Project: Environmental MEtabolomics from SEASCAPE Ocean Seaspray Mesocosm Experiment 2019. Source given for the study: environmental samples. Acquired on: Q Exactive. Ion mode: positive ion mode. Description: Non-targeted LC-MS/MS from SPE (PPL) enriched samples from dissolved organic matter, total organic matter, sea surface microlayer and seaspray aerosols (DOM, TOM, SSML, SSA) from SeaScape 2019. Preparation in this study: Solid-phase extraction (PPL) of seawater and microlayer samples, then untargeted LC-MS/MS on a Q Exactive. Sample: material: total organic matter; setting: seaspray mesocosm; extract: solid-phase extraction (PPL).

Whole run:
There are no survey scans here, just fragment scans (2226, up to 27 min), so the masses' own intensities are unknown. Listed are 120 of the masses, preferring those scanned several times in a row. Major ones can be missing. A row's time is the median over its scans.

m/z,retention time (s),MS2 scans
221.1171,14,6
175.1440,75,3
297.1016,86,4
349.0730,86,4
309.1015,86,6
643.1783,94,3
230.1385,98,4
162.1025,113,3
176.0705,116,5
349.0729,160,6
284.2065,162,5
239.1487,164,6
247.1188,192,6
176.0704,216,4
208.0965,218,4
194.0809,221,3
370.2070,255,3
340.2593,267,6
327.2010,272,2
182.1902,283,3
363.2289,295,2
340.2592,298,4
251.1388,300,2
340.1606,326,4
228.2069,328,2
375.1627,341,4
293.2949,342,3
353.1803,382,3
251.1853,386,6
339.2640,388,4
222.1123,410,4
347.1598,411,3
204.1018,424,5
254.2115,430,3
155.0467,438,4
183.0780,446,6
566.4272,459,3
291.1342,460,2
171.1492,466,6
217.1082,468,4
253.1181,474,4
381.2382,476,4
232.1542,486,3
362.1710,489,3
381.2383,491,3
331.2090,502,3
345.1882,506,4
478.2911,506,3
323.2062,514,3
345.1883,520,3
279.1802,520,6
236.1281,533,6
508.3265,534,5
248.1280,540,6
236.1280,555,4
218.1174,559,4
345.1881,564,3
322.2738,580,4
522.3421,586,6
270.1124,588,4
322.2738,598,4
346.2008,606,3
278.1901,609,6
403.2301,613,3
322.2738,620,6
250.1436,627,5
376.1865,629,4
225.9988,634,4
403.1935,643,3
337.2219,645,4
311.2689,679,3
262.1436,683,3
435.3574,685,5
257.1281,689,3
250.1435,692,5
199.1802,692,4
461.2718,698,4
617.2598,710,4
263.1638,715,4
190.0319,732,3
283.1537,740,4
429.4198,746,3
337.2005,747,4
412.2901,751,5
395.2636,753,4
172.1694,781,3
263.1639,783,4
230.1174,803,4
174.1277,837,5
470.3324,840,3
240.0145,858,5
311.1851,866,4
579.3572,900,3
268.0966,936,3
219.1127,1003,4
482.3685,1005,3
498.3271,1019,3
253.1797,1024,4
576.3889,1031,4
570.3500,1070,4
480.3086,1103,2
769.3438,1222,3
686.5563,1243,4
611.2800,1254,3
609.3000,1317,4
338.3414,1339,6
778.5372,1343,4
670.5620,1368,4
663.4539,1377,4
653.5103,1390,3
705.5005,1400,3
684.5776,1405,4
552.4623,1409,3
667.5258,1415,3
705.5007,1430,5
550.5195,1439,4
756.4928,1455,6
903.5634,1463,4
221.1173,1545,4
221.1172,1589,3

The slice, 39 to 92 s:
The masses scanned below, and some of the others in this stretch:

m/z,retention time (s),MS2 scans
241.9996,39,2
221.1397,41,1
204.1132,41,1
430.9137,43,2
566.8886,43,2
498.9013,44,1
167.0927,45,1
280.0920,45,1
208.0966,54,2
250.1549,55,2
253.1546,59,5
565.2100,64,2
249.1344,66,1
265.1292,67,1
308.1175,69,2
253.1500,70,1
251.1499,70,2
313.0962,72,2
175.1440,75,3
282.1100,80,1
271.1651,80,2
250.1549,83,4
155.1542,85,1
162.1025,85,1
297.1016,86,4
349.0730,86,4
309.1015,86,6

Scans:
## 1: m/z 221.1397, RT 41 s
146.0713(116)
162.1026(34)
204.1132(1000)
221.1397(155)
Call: Assigned ions: 204.1132 C11H14N3O+, 146.0713 C8H8N3+. Likely formula C11H16N4O ([M+H]+, ion C11H17N4O+).

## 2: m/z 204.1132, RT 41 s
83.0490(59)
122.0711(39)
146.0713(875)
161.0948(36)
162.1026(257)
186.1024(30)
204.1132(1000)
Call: Appears at about the same time as scan 1, and the two masses fit one molecule, C11H16N4O, as [M+H]+ there and [M+H-NH3]+ here. The ion is then C11H14N3O+.

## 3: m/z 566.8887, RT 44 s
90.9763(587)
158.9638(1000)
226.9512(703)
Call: Likely salt cluster ion.

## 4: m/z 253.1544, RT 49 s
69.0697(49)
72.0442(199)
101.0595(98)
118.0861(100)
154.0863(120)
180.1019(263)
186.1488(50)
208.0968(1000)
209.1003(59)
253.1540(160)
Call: Likely formula C13H20N2O3 ([M+H]+, ion C13H21N2O3+).
Chance of each structure for C13H20N2O3 [M+H]+:
  COc1ccc(OC(=O)N(C)C)c(CN(C)C)c1: 0.06
  COc1ccc(CN(C)C)c(OC(=O)N(C)C)c1: 0.04
  none of these: 0.90

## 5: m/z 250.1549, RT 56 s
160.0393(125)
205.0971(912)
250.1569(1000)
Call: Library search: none. Candidate ion formulas, none certain: C13H20N3O2+ 0.35. Mass differences fit C2H7N to 205.0971.

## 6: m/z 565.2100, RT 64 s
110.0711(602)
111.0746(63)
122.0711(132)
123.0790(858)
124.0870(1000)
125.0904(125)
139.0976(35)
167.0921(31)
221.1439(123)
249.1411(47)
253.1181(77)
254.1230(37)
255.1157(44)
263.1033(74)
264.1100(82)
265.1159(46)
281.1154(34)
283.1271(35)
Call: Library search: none. Formula: undetermined. Fragments with one fitting formula: 124.0870 C6H10N3+, 122.0711 C6H8N3+, 110.0711 C5H8N3+. Often a marker: 110.0711 (histidine immonium); isomers are possible.

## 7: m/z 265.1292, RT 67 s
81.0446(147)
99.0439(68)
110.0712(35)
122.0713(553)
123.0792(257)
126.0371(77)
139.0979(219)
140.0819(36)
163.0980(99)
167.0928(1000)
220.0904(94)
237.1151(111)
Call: Likely formula C12H16N4O3 ([M+H]+, ion C12H17N4O3+).

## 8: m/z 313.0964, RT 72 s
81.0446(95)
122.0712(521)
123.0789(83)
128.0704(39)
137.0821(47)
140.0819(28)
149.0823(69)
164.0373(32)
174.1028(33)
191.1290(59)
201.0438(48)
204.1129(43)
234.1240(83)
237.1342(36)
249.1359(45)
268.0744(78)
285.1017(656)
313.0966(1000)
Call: Ion formula probably C12H17N4O4S+. This ion alone may not settle the call.

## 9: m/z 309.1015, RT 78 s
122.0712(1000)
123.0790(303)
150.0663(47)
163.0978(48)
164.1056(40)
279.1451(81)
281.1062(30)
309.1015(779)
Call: Assigned product ions: 163.0978 C8H11N4+, 150.0663 C7H8N3O+, 122.0712 C6H8N3+. Tentatively cycotiamine, CC(=C1CCOC(=O)S1)N(C=O)Cc1cnc(C)nc1N (C13H16N4O3S, [M+H]+).
Chance of each structure for C13H16N4O3S [M+H]+:
  cycotiamine, CC(=C1CCOC(=O)S1)N(C=O)Cc1cnc(C)nc1N: 0.53
  none of these: 0.47

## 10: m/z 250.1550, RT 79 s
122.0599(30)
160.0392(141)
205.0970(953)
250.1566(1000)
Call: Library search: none. Candidate ion formulas, none certain: C13H20N3O2+ 0.57. The first would be C13H19N3O2 as [M+H]+. Mass differences fit C2H7N to 205.0970.

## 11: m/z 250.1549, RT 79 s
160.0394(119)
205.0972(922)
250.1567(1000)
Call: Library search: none. Candidate ion formulas, none certain: C13H20N3O2+ 0.56. The first would be C13H19N3O2 as [M+H]+. Mass differences fit C2H7N to 205.0972.

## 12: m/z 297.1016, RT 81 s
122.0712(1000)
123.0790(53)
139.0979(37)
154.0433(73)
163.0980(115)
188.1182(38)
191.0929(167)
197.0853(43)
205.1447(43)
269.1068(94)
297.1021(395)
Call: Peaks explained: 269.1068 C11H17N4O2S+, 191.0929 C9H11N4O+, 163.0980 C8H11N4+, 122.0712 C6H8N3+. Likely formula C12H16N4O3S ([M+H]+, ion C12H17N4O3S+).

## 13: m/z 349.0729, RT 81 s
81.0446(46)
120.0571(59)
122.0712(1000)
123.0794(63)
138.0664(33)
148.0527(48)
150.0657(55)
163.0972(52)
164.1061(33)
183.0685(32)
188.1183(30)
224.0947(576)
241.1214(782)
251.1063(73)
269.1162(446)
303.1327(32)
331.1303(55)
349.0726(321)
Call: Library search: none. Formula: undetermined. Mass differences fit SO3 to 269.1162. Fragments with one fitting formula: 122.0712 C6H8N3+.

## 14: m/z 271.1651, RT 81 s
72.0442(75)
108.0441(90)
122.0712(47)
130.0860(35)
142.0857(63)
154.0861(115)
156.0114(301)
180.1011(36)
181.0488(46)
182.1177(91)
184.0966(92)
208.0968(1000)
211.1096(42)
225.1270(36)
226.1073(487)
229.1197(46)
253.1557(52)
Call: Likely formula C13H22N2O4 ([M+H]+, ion C13H23N2O4+). This scan alone may not settle the call.

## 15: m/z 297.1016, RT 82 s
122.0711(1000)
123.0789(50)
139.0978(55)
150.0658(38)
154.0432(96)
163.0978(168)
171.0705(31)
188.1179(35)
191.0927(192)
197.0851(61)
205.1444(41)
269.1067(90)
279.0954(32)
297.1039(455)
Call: Likely formula C12H16N4O3S ([M+H]+, ion C12H17N4O3S+).

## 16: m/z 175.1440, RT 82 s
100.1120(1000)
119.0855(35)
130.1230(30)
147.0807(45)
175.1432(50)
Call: Likely formula C8H18N2O2 ([M+H]+, ion C8H19N2O2+).
Chance of each structure for C8H18N2O2 [M+H]+:
  3-amino-2-hydroxyoctanamide, CCCCCC(N)C(O)C(N)=O: 0.09
  6-aminohexyl 2-aminoacetate, NCCCCCCOC(=O)CN: 0.05
  none of these: 0.86

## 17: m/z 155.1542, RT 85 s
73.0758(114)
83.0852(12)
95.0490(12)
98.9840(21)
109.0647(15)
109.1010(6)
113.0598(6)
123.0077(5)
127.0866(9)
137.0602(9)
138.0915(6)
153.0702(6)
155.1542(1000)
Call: Peaks explained: 109.1010 C8H13+, 83.0852 C6H11+, 73.0758 C3H9N2+. Likely formula C9H18N2 ([M+H]+, ion C9H19N2+).
Chance of each structure for C9H18N2 [M+H]+:
  N'-cyclohexyl-N,N-dimethylmethanimidamide, CN(C)C=NC1CCCCC1: 0.07
  N'-cyclohexylpropanimidamide, CCC(N)=NC1CCCCC1: 0.03
  none of these: 0.90

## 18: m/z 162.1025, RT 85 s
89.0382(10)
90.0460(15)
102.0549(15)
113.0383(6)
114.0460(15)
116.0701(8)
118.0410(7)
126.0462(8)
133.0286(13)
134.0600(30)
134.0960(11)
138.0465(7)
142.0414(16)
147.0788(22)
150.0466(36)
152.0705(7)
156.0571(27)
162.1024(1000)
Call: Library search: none. Formula: undetermined. Fragments with one fitting formula: 134.0960 C9H12N+, 89.0382 C7H5+.

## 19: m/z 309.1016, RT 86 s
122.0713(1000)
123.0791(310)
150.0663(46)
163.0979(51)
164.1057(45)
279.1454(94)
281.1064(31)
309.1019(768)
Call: Fragments: 163.0979 C8H11N4+, 150.0663 C7H8N3O+, 122.0713 C6H8N3+. Tentatively cycotiamine, CC(=C1CCOC(=O)S1)N(C=O)Cc1cnc(C)nc1N (C13H16N4O3S, [M+H]+).
Chance of each structure for C13H16N4O3S [M+H]+:
  cycotiamine, CC(=C1CCOC(=O)S1)N(C=O)Cc1cnc(C)nc1N: 0.53
  none of these: 0.47

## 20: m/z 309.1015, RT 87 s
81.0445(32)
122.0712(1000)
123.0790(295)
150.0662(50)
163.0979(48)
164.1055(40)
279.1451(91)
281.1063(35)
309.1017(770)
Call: Tentatively cycotiamine, CC(=C1CCOC(=O)S1)N(C=O)Cc1cnc(C)nc1N (C13H16N4O3S, [M+H]+).
Chance of each structure for C13H16N4O3S [M+H]+:
  cycotiamine, CC(=C1CCOC(=O)S1)N(C=O)Cc1cnc(C)nc1N: 0.53
  none of these: 0.47

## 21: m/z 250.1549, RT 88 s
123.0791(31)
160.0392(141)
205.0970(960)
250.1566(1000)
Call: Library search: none. Candidate ion formulas, none certain: C13H20N3O2+ 0.58. The first would be C13H19N3O2 as [M+H]+. Mass differences fit C2H7N to 205.0970.

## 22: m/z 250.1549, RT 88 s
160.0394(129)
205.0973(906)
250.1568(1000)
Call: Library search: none. Candidate ion formulas, none certain: C13H20N3O2+ 0.56. The first would be C13H19N3O2 as [M+H]+. Mass differences fit C2H7N to 205.0973.

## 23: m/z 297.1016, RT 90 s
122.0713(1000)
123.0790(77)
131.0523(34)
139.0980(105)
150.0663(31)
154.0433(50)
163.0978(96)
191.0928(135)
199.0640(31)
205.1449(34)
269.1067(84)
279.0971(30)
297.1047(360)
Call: Fragment formulas: 191.0928 C9H11N4O+, 139.0980 C6H11N4+, 122.0713 C6H8N3+. Likely formula C12H16N4O3S ([M+H]+, ion C12H17N4O3S+).

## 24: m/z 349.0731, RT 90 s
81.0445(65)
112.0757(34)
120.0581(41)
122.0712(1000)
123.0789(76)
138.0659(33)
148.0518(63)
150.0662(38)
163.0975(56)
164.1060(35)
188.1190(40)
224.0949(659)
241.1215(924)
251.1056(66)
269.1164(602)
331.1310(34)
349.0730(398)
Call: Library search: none. Formula: undetermined. Mass differences fit SO3 to 269.1164. Fragments with one fitting formula: 122.0712 C6H8N3+, 81.0445 C4H5N2+.

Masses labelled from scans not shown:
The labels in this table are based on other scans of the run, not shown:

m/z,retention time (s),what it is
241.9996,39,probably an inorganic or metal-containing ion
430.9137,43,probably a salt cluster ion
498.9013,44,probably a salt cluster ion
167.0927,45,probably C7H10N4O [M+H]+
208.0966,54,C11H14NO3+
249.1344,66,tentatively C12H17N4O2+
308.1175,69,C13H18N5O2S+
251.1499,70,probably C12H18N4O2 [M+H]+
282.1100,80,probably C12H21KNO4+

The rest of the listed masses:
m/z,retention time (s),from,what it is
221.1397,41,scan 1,probably C11H16N4O [M+H]+
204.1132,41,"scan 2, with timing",probably [M+H-NH3]+ of the molecule that gives 221.1397 (C11H16N4O)
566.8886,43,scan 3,probably a salt cluster ion
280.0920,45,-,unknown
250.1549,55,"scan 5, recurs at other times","unknown (perhaps background, or a peak's tail)"
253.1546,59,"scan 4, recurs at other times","probably C13H20N2O3 [M+H]+ (perhaps background, or a peak's tail)"
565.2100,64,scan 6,unknown
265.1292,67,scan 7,probably C12H16N4O3 [M+H]+
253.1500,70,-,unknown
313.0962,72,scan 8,tentatively C12H17N4O4S+
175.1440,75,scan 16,probably C8H18N2O2 [M+H]+
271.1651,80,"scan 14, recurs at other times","probably C13H22N2O4 [M+H]+ (perhaps background, or a peak's tail)"
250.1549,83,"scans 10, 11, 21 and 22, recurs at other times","unknown (perhaps background, or a peak's tail)"
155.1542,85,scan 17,probably C9H18N2 [M+H]+
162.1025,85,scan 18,unknown
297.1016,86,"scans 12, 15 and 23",probably C12H16N4O3S [M+H]+
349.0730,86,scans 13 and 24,unknown
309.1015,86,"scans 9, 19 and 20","tentatively cycotiamine, C13H16N4O3S [M+H]+"

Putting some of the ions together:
- At 41 s, 2 masses probably come from one molecule, C11H16N4O: 221.1397 [M+H]+ and 204.1132 [M+H-NH3]+.